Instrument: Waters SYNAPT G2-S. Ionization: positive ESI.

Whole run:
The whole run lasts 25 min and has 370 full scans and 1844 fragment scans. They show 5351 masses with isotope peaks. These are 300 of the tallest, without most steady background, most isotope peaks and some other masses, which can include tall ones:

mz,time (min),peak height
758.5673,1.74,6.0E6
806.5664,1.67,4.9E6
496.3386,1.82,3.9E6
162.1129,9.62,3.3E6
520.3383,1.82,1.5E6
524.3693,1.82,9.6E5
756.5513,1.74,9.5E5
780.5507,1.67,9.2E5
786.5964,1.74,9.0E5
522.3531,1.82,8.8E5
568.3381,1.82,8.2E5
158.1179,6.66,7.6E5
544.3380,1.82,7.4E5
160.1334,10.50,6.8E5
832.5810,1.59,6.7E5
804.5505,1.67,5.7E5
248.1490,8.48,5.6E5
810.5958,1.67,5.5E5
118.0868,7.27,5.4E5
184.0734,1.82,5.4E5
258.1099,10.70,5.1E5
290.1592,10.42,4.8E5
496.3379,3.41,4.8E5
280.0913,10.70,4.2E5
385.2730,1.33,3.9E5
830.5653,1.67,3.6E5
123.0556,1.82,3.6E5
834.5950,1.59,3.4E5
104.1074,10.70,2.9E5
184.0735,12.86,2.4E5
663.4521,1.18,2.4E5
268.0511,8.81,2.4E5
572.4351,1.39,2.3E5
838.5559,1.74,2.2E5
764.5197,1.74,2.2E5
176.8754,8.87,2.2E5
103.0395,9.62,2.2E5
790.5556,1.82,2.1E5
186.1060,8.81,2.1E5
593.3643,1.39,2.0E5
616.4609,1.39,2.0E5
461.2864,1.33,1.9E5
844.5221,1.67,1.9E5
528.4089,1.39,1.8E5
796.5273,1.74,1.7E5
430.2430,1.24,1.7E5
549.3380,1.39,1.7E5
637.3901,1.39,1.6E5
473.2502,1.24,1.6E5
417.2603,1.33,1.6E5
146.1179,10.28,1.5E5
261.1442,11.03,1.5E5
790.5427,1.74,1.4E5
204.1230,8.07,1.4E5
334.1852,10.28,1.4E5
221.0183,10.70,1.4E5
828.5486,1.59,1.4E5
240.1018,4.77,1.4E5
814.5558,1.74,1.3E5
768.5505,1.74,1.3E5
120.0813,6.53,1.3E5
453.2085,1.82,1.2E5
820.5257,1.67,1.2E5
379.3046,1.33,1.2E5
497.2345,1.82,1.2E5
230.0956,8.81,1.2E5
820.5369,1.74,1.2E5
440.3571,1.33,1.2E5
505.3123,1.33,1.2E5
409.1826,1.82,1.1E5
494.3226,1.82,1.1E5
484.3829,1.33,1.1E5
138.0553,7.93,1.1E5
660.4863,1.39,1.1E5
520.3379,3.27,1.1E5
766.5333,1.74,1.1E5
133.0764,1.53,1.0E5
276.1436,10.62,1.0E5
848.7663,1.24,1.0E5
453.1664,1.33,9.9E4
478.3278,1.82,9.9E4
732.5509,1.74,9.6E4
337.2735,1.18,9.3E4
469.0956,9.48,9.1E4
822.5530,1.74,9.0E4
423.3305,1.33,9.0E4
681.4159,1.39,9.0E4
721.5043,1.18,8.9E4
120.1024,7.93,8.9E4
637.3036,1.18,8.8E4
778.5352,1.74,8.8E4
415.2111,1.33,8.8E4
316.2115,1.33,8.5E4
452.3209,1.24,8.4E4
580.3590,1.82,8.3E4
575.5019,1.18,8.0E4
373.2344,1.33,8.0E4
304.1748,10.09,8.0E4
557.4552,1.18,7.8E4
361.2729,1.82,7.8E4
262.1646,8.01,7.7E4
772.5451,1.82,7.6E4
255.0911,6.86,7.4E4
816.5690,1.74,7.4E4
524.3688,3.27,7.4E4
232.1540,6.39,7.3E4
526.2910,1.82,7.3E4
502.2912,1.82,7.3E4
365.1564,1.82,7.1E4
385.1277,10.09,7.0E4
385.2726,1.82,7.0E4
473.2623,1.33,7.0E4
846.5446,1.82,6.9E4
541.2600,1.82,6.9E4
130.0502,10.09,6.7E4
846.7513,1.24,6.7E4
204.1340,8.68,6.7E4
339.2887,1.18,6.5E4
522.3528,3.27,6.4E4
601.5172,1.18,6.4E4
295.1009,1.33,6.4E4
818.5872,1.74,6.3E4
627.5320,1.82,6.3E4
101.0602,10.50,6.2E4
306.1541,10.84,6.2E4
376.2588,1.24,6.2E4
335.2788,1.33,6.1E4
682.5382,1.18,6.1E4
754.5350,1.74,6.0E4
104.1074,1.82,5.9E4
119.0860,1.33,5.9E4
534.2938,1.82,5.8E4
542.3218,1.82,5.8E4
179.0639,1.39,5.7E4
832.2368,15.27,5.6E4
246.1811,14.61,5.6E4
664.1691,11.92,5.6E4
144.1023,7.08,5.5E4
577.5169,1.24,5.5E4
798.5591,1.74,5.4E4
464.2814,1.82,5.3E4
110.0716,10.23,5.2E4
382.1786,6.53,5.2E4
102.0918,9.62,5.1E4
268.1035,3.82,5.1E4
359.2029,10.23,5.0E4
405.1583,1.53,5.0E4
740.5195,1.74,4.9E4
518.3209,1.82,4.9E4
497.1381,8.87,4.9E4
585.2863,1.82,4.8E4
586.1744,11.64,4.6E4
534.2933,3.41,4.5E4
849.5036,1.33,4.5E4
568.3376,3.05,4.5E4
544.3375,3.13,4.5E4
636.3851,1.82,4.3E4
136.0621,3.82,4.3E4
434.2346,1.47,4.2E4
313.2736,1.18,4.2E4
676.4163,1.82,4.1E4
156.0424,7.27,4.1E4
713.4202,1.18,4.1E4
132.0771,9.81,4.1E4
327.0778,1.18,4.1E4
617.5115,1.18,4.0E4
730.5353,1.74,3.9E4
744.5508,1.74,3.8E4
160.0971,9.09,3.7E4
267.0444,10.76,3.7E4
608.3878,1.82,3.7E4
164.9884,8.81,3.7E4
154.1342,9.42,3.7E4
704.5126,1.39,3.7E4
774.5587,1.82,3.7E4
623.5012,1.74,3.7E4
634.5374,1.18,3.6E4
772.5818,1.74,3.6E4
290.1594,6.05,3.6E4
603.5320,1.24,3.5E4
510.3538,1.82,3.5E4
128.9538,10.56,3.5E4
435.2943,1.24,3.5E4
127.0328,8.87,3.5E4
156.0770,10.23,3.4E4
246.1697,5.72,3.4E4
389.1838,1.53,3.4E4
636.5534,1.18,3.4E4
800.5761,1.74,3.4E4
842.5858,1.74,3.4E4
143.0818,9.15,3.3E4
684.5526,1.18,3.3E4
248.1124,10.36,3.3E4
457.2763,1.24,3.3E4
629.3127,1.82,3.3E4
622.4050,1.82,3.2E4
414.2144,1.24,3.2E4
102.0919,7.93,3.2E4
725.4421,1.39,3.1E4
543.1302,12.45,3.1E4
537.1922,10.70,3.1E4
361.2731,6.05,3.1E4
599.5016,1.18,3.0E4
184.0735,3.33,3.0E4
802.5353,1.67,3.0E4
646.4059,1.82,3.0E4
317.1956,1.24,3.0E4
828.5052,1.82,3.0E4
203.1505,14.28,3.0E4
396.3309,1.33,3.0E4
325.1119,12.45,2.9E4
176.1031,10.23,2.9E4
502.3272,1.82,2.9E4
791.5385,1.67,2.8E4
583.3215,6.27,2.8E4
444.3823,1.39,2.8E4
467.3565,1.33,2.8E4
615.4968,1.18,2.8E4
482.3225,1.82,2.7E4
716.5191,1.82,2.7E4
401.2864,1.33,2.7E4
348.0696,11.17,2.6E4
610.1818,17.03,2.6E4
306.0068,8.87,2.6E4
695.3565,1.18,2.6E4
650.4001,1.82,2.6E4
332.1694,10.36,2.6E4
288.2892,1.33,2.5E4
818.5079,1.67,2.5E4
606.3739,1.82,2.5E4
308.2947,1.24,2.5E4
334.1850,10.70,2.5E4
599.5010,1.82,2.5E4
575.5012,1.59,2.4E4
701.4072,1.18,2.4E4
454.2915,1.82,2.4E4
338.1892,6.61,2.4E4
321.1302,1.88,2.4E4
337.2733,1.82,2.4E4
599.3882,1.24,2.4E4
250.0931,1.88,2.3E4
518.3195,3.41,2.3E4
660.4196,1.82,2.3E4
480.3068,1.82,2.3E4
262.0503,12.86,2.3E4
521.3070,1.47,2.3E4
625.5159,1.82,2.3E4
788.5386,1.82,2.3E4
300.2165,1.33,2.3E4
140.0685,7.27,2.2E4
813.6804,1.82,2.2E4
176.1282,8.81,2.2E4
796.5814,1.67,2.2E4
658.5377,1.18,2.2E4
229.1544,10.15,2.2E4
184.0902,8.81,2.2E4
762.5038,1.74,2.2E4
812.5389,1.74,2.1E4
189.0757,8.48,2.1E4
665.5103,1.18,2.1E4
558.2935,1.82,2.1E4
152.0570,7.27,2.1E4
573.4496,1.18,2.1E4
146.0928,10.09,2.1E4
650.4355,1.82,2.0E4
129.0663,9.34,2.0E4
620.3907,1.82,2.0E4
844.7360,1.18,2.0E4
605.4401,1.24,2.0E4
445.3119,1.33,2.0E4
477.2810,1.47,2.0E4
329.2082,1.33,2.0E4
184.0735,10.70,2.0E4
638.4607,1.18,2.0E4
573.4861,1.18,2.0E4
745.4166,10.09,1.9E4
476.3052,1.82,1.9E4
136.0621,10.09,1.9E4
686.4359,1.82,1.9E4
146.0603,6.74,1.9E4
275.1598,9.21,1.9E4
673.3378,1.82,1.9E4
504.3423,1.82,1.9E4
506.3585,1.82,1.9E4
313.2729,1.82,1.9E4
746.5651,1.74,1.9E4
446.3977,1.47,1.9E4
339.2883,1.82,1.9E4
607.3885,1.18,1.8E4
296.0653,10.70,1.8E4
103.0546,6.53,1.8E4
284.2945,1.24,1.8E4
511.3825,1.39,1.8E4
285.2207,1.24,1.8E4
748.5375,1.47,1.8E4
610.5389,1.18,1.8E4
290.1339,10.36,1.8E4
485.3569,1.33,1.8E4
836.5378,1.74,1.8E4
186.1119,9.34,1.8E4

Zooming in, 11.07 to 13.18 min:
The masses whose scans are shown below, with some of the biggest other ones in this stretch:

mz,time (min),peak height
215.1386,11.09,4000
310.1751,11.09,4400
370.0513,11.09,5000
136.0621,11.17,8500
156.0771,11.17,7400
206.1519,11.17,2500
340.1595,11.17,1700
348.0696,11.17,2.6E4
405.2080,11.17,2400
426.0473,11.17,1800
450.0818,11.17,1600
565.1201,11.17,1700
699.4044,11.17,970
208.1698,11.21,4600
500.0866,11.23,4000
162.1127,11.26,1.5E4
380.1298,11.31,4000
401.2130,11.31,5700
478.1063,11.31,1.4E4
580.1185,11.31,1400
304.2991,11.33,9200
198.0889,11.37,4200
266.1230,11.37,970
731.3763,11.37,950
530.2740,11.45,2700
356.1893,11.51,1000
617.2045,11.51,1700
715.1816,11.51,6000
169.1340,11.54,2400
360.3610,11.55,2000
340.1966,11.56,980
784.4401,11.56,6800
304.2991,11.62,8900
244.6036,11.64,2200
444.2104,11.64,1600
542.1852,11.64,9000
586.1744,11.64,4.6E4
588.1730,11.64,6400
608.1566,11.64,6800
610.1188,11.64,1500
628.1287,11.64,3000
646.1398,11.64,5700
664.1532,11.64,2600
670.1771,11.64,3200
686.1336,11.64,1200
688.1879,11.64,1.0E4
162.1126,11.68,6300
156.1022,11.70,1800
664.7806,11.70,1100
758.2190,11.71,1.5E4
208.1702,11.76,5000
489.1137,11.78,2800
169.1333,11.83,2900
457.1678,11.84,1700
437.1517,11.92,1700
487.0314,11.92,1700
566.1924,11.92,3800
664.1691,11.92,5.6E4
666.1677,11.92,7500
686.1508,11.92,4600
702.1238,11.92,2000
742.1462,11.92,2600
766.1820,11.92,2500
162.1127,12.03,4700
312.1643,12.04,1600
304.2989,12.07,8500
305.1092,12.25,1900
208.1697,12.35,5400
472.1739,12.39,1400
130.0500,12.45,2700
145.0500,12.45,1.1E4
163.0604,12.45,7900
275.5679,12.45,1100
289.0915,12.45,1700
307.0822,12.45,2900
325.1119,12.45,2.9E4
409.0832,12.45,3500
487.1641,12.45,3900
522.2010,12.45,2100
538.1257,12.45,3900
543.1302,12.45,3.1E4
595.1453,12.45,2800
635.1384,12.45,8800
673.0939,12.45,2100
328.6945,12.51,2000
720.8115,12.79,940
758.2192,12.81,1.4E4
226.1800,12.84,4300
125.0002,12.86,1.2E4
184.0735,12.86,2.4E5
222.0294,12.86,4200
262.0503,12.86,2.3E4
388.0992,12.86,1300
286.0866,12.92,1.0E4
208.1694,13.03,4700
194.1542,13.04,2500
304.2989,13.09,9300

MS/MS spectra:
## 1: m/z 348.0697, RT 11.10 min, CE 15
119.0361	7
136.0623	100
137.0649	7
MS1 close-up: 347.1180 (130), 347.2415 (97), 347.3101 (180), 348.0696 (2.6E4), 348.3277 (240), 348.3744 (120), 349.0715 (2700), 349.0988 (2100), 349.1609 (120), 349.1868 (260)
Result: [M+H]+ of C10H14N5O7P; probably adenosine 5'-monophosphate, Nc1ncnc2c1ncn2C1OC(COP(=O)(O)O)C(O)C1O or a near isomer.
Peak formulas, by exact mass: m/z 136.0623 C5H6N5+
Ranked candidates for C10H14N5O7P [M+H]+: adenosine 5'-monophosphate, Nc1ncnc2c1ncn2C1OC(COP(=O)(O)O)C(O)C1O: 30% | 3'-AMP, Nc1ncnc2c1ncn2C1OC(CO)C(OP(=O)(O)O)C1O: 5% | 2'-Adenylic acid, Nc1ncnc2c1ncn2C1OC(CO)C(O)C1OP(=O)(O)O: 4% | other: 61%

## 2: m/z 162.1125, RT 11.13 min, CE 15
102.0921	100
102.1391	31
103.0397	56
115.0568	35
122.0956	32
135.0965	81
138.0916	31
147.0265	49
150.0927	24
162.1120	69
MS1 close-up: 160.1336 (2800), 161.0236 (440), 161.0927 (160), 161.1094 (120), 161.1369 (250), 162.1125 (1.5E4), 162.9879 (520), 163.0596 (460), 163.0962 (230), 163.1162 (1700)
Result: Losses from the precursor: C3H9N to 103.0397, C2H4O2 to 102.0921. By mass alone: 103.0397 C4H7O3+, 102.0921 C5H12NO+. No confident formula. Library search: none.

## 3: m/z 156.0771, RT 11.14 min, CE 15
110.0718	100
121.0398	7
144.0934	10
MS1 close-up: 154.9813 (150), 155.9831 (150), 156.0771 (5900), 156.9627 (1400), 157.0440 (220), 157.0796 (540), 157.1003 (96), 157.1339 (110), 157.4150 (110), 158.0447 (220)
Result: Tentative composition C6H10N3O2+.
Peak formulas, by exact mass: m/z 110.0718 C5H8N3+ loss of CH2O2 | m/z 121.0398 C6H5N2O+ loss of H2O + NH3
Ranked candidates for C6H9N3O2 [M+H]+: histidine, NC(Cc1c[nH]cn1)C(=O)O: 37% | other: 63%

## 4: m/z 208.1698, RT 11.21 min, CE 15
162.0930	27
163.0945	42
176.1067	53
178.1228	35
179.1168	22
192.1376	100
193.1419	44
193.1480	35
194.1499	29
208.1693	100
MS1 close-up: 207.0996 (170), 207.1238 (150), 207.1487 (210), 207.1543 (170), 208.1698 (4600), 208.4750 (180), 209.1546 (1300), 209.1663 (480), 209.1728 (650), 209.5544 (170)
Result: Tentative composition C13H22NO+. Much of the strong signal is not assigned to this ion.

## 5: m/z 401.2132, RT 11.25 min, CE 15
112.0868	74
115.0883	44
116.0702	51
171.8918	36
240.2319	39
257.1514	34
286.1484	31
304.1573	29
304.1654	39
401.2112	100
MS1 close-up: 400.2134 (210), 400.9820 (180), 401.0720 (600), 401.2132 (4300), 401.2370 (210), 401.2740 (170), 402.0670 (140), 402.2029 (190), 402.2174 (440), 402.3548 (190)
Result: By mass alone: 116.0702 C5H10NO2+. No confident formula. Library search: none.

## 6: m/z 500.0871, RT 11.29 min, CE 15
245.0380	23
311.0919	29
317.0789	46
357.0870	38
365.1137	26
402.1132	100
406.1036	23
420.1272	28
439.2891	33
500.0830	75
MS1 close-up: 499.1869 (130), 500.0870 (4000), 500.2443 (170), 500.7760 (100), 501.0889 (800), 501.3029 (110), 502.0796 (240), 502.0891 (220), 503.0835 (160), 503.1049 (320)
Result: Losses from the precursor: H3PO4 to 402.1132. No confident formula. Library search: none.

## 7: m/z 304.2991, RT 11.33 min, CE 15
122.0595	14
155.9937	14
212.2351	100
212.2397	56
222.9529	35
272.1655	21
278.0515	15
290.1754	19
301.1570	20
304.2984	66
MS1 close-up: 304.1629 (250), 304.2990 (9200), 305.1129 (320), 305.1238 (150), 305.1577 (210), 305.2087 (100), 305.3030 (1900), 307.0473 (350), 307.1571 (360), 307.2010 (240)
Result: Tentative composition C21H38N+. Much of the strong signal is not assigned to this ion.

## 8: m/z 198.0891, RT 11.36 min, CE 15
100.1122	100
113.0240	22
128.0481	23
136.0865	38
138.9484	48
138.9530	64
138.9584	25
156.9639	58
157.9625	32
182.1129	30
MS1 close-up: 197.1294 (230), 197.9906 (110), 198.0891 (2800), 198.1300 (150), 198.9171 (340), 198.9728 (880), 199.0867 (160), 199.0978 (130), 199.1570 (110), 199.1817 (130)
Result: Reads as inorganic or metal-containing ion. A better scan would help confirm this.

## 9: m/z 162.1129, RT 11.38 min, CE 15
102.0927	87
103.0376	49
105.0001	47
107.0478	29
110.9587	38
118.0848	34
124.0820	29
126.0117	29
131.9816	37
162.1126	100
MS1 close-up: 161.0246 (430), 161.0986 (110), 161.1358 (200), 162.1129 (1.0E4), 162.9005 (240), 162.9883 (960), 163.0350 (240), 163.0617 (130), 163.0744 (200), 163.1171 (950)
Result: Composition C7H16NO3+; not identified further. A better scan would help confirm this. Much of the strong signal is not assigned to this ion.

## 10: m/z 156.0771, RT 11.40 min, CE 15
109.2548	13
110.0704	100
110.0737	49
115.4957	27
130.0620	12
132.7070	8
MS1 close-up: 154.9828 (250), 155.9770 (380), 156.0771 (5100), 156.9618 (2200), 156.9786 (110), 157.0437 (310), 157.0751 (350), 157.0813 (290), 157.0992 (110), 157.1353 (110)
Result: Tentative composition C6H10N3O2+.
Peak formulas, by exact mass: m/z 110.0704 C5H8N3+ loss of CH2O2 | m/z 130.0620 C4H8N3O2+ loss of C2H2
Ranked candidates for C6H9N3O2 [M+H]+: histidine, NC(Cc1c[nH]cn1)C(=O)O: 37% | other: 63%

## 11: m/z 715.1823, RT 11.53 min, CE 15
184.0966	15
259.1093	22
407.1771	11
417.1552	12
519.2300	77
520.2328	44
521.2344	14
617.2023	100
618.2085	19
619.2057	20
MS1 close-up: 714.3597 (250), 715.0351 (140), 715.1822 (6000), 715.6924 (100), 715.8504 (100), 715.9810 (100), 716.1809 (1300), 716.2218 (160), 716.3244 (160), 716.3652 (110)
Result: Tentatively Pantethine 4',4''-diphosphate, CC(C)(COP(=O)(O)O)C(O)C(=O)NCCC(=O)NCCSSCCNC(=O)CCNC(=O)C(O)C(C)(C)COP(=O)(O)O (C22H44N4O14P2S2, [M+H]+). A better scan would help confirm this.
Peak formulas, by exact mass: m/z 184.0966 C9H14NO3+
Ranked candidates for C22H44N4O14P2S2 [M+H]+: Pantethine 4',4''-diphosphate, CC(C)(COP(=O)(O)O)C(O)C(=O)NCCC(=O)NCCSSCCNC(=O)CCNC(=O)C(O)C(C)(C)COP(=O)(O)O: 62% | other: 38%

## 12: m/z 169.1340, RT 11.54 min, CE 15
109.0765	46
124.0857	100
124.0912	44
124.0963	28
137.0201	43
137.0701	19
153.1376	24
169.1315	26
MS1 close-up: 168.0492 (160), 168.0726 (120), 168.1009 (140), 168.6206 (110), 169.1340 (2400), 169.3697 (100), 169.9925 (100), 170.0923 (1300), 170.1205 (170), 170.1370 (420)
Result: Tentative composition C9H17N2O+. A better scan would help confirm this. Much of the strong signal is not assigned to this ion.

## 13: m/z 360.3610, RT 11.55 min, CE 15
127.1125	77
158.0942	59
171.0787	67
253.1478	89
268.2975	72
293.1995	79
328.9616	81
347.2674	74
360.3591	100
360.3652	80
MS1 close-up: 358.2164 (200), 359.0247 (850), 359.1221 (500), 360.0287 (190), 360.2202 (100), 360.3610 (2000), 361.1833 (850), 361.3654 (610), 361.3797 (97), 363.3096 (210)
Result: Tentative composition C25H46N+. A better scan would help confirm this. Much of the strong signal is not assigned to this ion. The spectrum may be mixed.

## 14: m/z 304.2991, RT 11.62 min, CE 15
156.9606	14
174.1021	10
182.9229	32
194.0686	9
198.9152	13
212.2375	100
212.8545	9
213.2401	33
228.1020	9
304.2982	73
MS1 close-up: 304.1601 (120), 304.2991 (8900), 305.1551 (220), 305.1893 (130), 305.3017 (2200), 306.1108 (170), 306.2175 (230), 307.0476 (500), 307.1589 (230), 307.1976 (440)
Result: [M]+ of C21H38N; a weak lead is Benzododecinium, CCCCCCCCCCCC[N+](C)(C)Cc1ccccc1 or something close to it.

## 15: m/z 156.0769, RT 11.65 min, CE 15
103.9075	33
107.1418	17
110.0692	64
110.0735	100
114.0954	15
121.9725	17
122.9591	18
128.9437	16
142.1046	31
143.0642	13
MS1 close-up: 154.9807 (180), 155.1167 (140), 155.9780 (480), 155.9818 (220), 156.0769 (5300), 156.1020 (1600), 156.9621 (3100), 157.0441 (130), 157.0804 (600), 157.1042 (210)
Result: Composition C6H10N3O2+; not identified further. A better scan would help confirm this.

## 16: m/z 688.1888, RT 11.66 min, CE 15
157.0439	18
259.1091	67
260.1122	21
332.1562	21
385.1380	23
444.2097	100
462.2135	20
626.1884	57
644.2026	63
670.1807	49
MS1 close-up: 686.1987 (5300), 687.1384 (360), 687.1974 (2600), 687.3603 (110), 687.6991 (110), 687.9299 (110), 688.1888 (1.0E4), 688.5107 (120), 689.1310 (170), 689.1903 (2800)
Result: Best formula C29H33F3N3O11P as [M+H]+; not identified further.
Peak formulas, by exact mass: m/z 644.2026 C28H34F3N3O9P+ loss of CO2 | m/z 670.1807 C29H32F3N3O10P+ loss of H2O

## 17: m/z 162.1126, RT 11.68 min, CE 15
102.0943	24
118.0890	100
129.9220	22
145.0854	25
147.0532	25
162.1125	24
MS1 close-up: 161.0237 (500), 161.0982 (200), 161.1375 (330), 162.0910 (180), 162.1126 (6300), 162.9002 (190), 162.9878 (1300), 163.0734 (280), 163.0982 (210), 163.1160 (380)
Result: Tentative composition C7H16NO3+. Much of the strong signal is not assigned to this ion.

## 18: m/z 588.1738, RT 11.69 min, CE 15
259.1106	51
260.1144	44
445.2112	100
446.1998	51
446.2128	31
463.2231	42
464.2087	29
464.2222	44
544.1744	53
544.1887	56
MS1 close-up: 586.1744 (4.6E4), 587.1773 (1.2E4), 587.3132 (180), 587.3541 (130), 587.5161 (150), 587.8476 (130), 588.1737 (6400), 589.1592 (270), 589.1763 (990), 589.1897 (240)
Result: Losses from the precursor: CO2 to 544.1887. No confident formula. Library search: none.

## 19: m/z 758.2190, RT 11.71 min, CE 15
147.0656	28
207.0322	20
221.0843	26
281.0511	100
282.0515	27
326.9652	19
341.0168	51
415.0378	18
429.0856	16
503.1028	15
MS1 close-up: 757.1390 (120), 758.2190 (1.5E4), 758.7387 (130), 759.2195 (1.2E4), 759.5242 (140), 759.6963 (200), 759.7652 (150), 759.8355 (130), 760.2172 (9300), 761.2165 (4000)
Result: Reads as siloxane background ion.

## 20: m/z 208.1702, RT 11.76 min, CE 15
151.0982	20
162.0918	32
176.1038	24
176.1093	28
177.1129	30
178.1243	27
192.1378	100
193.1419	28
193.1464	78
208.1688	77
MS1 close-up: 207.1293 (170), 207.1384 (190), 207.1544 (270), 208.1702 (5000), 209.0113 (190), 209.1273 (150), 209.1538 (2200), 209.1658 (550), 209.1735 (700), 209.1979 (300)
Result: Tentative composition C13H22NO+. A better scan would help confirm this.

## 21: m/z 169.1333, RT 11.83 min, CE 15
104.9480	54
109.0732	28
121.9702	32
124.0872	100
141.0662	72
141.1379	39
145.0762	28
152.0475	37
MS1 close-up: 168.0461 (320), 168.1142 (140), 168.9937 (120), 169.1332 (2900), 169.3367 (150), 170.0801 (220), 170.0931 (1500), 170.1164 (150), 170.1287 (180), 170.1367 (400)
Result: Tentative composition C9H17N2O+. Much of the strong signal is not assigned to this ion.

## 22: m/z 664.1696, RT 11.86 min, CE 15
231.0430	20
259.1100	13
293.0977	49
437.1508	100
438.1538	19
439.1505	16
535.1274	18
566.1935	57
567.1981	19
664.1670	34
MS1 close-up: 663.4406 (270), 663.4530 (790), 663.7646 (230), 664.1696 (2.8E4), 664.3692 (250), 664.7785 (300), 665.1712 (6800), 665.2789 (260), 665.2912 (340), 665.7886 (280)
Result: Losses from the precursor: H3PO4 to 566.1935, C5H7NO3 to 535.1274. Candidate ion formulas, none certain: C37H31NO9P+ 0.33. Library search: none.

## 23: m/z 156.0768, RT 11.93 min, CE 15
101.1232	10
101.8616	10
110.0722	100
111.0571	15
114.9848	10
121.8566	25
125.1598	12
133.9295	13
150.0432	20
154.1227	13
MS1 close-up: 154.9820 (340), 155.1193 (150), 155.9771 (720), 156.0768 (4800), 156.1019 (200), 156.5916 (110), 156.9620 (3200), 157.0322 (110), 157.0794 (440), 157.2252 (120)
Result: Composition C6H10N3O2+; not identified further. A better scan would help confirm this. Much of the strong signal is not assigned to this ion.

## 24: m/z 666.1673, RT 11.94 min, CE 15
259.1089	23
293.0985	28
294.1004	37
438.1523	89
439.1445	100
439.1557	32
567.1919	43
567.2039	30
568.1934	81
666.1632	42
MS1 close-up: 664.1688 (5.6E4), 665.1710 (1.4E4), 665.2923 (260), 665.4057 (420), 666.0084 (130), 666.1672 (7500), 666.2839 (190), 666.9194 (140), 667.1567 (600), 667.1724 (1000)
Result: Losses from the precursor: H3PO4 to 568.1934. No confident formula. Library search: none.

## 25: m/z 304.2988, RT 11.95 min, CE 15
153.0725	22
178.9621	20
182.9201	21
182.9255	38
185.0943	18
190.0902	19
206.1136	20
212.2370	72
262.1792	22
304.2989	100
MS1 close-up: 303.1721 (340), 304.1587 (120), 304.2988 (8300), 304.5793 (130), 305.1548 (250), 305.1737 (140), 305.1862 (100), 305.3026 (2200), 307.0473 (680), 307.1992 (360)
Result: [M]+ of C21H38N; a weak lead is Benzododecinium, CCCCCCCCCCCC[N+](C)(C)Cc1ccccc1 or something close to it. Much of the strong signal is not assigned to this ion.

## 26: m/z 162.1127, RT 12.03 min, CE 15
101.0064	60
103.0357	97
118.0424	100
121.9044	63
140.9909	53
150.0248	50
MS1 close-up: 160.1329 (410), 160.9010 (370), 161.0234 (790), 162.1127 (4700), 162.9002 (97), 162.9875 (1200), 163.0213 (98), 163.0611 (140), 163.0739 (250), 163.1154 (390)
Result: Tentative composition C7H16NO3+. Much of the strong signal is not assigned to this ion.

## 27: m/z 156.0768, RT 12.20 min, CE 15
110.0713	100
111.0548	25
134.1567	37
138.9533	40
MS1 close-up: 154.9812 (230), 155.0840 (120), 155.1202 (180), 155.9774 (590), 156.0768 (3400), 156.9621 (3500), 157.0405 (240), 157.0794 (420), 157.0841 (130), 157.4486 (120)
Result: C6H10N3O2+; most likely C6H9N3O2 as [M+H]+. No structure assigned.
Peak formulas, by exact mass: m/z 110.0713 C5H8N3+ loss of CH2O2 | m/z 111.0548 C5H7N2O+ loss of CH3NO
Ranked candidates for C6H9N3O2 [M+H]+: histidine, NC(Cc1c[nH]cn1)C(=O)O: 37% | other: 63%

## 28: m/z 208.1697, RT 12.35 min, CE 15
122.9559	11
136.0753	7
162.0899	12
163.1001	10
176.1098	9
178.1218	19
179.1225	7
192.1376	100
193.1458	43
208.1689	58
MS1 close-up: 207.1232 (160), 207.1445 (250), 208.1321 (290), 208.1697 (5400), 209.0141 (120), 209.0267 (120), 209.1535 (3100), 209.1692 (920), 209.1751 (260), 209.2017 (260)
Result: Tentative composition C13H22NO+.
Peak formulas, by exact mass: m/z 136.0753 C8H10NO+ loss of C5H12 | m/z 178.1218 C11H16NO+ loss of C2H6 | m/z 192.1376 C12H18NO+ loss of CH4 | m/z 193.1458 C12H19NO+• | m/z 208.1689 precursor
Ranked candidates for C13H21NO [M+H]+: CC(C)(C)c1ccc(O)c(C(C)(C)C)n1 (in silico): 13% | other: 87%

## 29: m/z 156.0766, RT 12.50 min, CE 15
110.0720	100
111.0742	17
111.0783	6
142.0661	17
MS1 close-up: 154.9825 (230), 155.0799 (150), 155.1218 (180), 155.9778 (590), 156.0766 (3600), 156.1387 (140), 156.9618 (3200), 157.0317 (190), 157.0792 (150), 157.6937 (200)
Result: C6H10N3O2+; most likely C6H9N3O2 as [M+H]+. No structure assigned.
Peak formulas, by exact mass: m/z 110.0720 C5H8N3+ loss of CH2O2
Ranked candidates for C6H9N3O2 [M+H]+: histidine, NC(Cc1c[nH]cn1)C(=O)O: 48% | Cc1ncc(N)n1CC(=O)O (in silico): 6% | other: 46%

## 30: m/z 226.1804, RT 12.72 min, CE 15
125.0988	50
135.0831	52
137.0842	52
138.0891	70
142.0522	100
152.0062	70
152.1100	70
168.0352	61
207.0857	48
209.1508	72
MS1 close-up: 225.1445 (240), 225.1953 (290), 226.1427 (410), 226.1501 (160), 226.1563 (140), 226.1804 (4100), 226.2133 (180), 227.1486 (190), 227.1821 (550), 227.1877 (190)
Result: Tentative composition C13H24NO2+. A better scan would help confirm this. Much of the strong signal is not assigned to this ion.

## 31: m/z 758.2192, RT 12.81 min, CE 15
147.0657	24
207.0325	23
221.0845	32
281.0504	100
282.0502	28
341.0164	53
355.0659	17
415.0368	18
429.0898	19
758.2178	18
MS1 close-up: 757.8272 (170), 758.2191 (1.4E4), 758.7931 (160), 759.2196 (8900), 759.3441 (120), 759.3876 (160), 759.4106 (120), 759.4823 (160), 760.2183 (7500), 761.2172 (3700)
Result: Reads as siloxane background ion.

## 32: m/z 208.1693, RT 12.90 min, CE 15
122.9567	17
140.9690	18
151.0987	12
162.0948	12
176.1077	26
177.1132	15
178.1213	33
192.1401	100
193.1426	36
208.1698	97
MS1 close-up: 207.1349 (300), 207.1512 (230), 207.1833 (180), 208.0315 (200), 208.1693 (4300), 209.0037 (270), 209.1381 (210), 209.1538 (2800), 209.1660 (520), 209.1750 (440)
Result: Tentative composition C13H22NO+. A better scan would help confirm this.

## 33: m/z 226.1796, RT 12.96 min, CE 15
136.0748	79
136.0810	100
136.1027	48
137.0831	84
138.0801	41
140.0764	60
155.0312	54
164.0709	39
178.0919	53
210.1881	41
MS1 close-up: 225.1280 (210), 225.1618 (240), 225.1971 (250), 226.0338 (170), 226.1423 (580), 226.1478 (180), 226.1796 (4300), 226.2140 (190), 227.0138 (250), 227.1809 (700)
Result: Tentative composition C13H24NO2+. Much of the strong signal is not assigned to this ion.

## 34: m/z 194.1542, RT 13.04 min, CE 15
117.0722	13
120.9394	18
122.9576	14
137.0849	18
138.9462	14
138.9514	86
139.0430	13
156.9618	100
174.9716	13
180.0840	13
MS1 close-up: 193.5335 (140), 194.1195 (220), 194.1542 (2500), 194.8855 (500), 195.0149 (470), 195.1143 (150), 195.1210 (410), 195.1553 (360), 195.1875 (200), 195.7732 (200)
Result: No confident formula. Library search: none. The spectrum may be mixed.

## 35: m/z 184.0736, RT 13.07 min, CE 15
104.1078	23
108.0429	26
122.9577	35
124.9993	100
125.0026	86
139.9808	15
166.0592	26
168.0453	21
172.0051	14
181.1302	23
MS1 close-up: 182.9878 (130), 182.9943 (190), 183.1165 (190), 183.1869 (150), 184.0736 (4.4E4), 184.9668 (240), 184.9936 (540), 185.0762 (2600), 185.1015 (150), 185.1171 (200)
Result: Composition C5H15NO4P+; not identified further. A better scan would help confirm this. Much of the strong signal is not assigned to this ion.

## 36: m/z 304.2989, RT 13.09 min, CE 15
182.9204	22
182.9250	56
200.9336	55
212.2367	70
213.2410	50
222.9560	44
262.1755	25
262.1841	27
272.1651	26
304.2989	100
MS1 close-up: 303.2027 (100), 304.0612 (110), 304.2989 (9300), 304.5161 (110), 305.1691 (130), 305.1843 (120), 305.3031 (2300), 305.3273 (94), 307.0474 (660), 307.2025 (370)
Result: Tentative composition C21H38N+. Much of the strong signal is not assigned to this ion.

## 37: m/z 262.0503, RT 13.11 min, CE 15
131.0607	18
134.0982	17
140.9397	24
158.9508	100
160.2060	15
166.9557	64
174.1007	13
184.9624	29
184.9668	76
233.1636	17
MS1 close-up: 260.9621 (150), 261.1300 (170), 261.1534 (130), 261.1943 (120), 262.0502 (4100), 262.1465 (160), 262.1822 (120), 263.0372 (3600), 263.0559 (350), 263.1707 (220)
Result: Reads as inorganic or metal-containing ion. A better scan would help confirm this.

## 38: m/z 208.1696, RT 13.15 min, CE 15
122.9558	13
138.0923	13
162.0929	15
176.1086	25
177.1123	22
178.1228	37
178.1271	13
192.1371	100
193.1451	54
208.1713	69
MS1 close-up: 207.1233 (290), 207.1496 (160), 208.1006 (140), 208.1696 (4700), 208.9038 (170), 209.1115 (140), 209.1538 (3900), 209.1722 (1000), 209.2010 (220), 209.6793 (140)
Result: Composition C13H22NO+; not identified further. A better scan would help confirm this.

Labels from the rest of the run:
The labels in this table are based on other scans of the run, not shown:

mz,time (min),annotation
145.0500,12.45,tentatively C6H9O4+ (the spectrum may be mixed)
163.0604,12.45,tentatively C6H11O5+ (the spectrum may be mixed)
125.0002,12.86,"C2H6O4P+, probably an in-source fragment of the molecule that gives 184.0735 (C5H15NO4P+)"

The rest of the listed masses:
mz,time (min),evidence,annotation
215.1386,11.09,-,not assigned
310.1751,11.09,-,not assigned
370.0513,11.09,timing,probably [M+Na]+ of the molecule that gives 348.0696 (likely adenosine 5'-monophosphate or an isomer)
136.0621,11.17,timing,probably an in-source fragment of the molecule that gives 348.0696 (likely adenosine 5'-monophosphate or an isomer)
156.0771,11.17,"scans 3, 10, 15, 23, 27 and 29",probably C6H9N3O2 [M+H]+
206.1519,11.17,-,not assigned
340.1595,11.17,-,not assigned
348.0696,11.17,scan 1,"likely adenosine 5'-monophosphate or an isomer, C10H14N5O7P [M+H]+"
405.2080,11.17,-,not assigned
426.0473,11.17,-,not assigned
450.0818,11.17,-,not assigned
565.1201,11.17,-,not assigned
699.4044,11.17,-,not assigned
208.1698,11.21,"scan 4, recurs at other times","tentatively C13H22NO+ (the spectrum may be mixed) (perhaps background, or a peak's tail)"
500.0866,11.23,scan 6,not assigned
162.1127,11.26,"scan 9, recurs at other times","probably C7H16NO3+ (the spectrum may be mixed) (perhaps background, or a peak's tail)"
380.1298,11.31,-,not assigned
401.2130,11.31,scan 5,not assigned
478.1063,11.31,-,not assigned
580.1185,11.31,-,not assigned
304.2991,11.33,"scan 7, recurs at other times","tentatively C21H38N+ (the spectrum may be mixed) (perhaps background, or a peak's tail)"
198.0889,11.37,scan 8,probably an inorganic or metal-containing ion
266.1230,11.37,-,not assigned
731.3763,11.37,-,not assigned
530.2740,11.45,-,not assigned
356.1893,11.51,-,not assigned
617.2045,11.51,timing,"probably an in-source fragment of the molecule that gives 715.1816 (tentatively Pantethine 4',4''-diphosphate)"
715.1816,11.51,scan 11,"tentatively Pantethine 4',4''-diphosphate, C22H44N4O14P2S2 [M+H]+"
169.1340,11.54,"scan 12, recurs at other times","tentatively C9H17N2O+ (the spectrum may be mixed) (perhaps background, or a peak's tail)"
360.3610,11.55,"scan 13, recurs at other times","tentatively C25H46N+ (the spectrum may be mixed) (perhaps background, or a peak's tail)"
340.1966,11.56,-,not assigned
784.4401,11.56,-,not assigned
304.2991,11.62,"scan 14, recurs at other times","tentatively Benzododecinium or an isomer, C21H38N [M]+, usually a lab contaminant (perhaps background, or a peak's tail)"
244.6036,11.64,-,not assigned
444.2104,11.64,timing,probably an in-source fragment of the molecule that gives 688.1879 (C29H33F3N3O11P)
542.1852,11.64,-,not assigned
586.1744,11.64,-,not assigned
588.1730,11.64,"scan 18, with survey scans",probably an isotope peak of 586.1744
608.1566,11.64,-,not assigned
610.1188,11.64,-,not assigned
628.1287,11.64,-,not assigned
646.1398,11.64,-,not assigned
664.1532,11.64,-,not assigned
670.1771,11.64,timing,probably [M+H-H2O]+ of the molecule that gives 688.1879 (C29H33F3N3O11P)
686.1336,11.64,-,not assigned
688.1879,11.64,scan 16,probably C29H33F3N3O11P [M+H]+
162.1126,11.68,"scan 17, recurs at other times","tentatively C7H16NO3+ (the spectrum may be mixed) (perhaps background, or a peak's tail)"
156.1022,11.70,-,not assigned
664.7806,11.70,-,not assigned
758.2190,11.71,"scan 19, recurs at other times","probably a siloxane background ion (perhaps background, or a peak's tail)"
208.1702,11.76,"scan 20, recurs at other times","tentatively C13H22NO+ (perhaps background, or a peak's tail)"
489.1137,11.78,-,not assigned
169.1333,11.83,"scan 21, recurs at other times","tentatively C9H17N2O+ (the spectrum may be mixed) (perhaps background, or a peak's tail)"
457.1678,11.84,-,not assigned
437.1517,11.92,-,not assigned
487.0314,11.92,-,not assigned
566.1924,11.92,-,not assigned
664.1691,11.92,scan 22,not assigned
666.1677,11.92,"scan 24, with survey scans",probably an isotope peak of 664.1691
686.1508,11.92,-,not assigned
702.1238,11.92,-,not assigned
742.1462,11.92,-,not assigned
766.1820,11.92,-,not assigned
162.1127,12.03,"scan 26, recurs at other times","tentatively C7H16NO3+ (the spectrum may be mixed) (perhaps background, or a peak's tail)"
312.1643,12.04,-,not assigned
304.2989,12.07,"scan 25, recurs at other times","tentatively Benzododecinium or an isomer, C21H38N [M]+ (the spectrum may be mixed), usually a lab contaminant (perhaps background, or a peak's tail)"
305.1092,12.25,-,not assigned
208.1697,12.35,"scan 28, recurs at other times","tentatively C13H22NO+ (perhaps background, or a peak's tail)"
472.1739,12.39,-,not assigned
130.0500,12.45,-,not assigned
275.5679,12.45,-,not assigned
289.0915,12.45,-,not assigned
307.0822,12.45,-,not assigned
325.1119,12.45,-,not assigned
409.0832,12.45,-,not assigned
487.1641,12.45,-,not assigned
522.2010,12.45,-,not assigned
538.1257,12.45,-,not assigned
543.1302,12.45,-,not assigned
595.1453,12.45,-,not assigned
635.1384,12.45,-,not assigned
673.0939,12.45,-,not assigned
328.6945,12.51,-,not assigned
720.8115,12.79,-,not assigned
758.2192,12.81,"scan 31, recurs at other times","probably a siloxane background ion (perhaps background, or a peak's tail)"
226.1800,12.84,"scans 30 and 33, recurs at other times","tentatively C13H24NO2+ (the spectrum may be mixed) (perhaps background, or a peak's tail)"
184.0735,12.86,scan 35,probably C5H15NO4P+ (the spectrum may be mixed)
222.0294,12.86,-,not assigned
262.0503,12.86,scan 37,probably an inorganic or metal-containing ion
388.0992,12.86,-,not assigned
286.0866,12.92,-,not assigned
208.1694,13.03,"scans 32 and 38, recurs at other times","tentatively C13H22NO+ (perhaps background, or a peak's tail)"
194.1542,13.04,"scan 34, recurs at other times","not assigned (perhaps background, or a peak's tail)"
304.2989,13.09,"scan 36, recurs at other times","tentatively C21H38N+ (the spectrum may be mixed) (perhaps background, or a peak's tail)"

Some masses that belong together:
- At 11.17 min, 3 masses probably come from one molecule, likely adenosine 5'-monophosphate or an isomer (C10H14N5O7P): 348.0696 [M+H]+, 370.0513 [M+Na]+ and 136.0621 fragment.
- At 11.51 min, 2 masses probably come from one molecule, tentatively Pantethine 4',4''-diphosphate (C22H44N4O14P2S2): 715.1816 [M+H]+ and 617.2045 fragment.
- At 11.64 min, 3 masses probably come from one molecule, C29H33F3N3O11P: 688.1879 [M+H]+, 670.1771 [M+H-H2O]+ and 444.2104 fragment.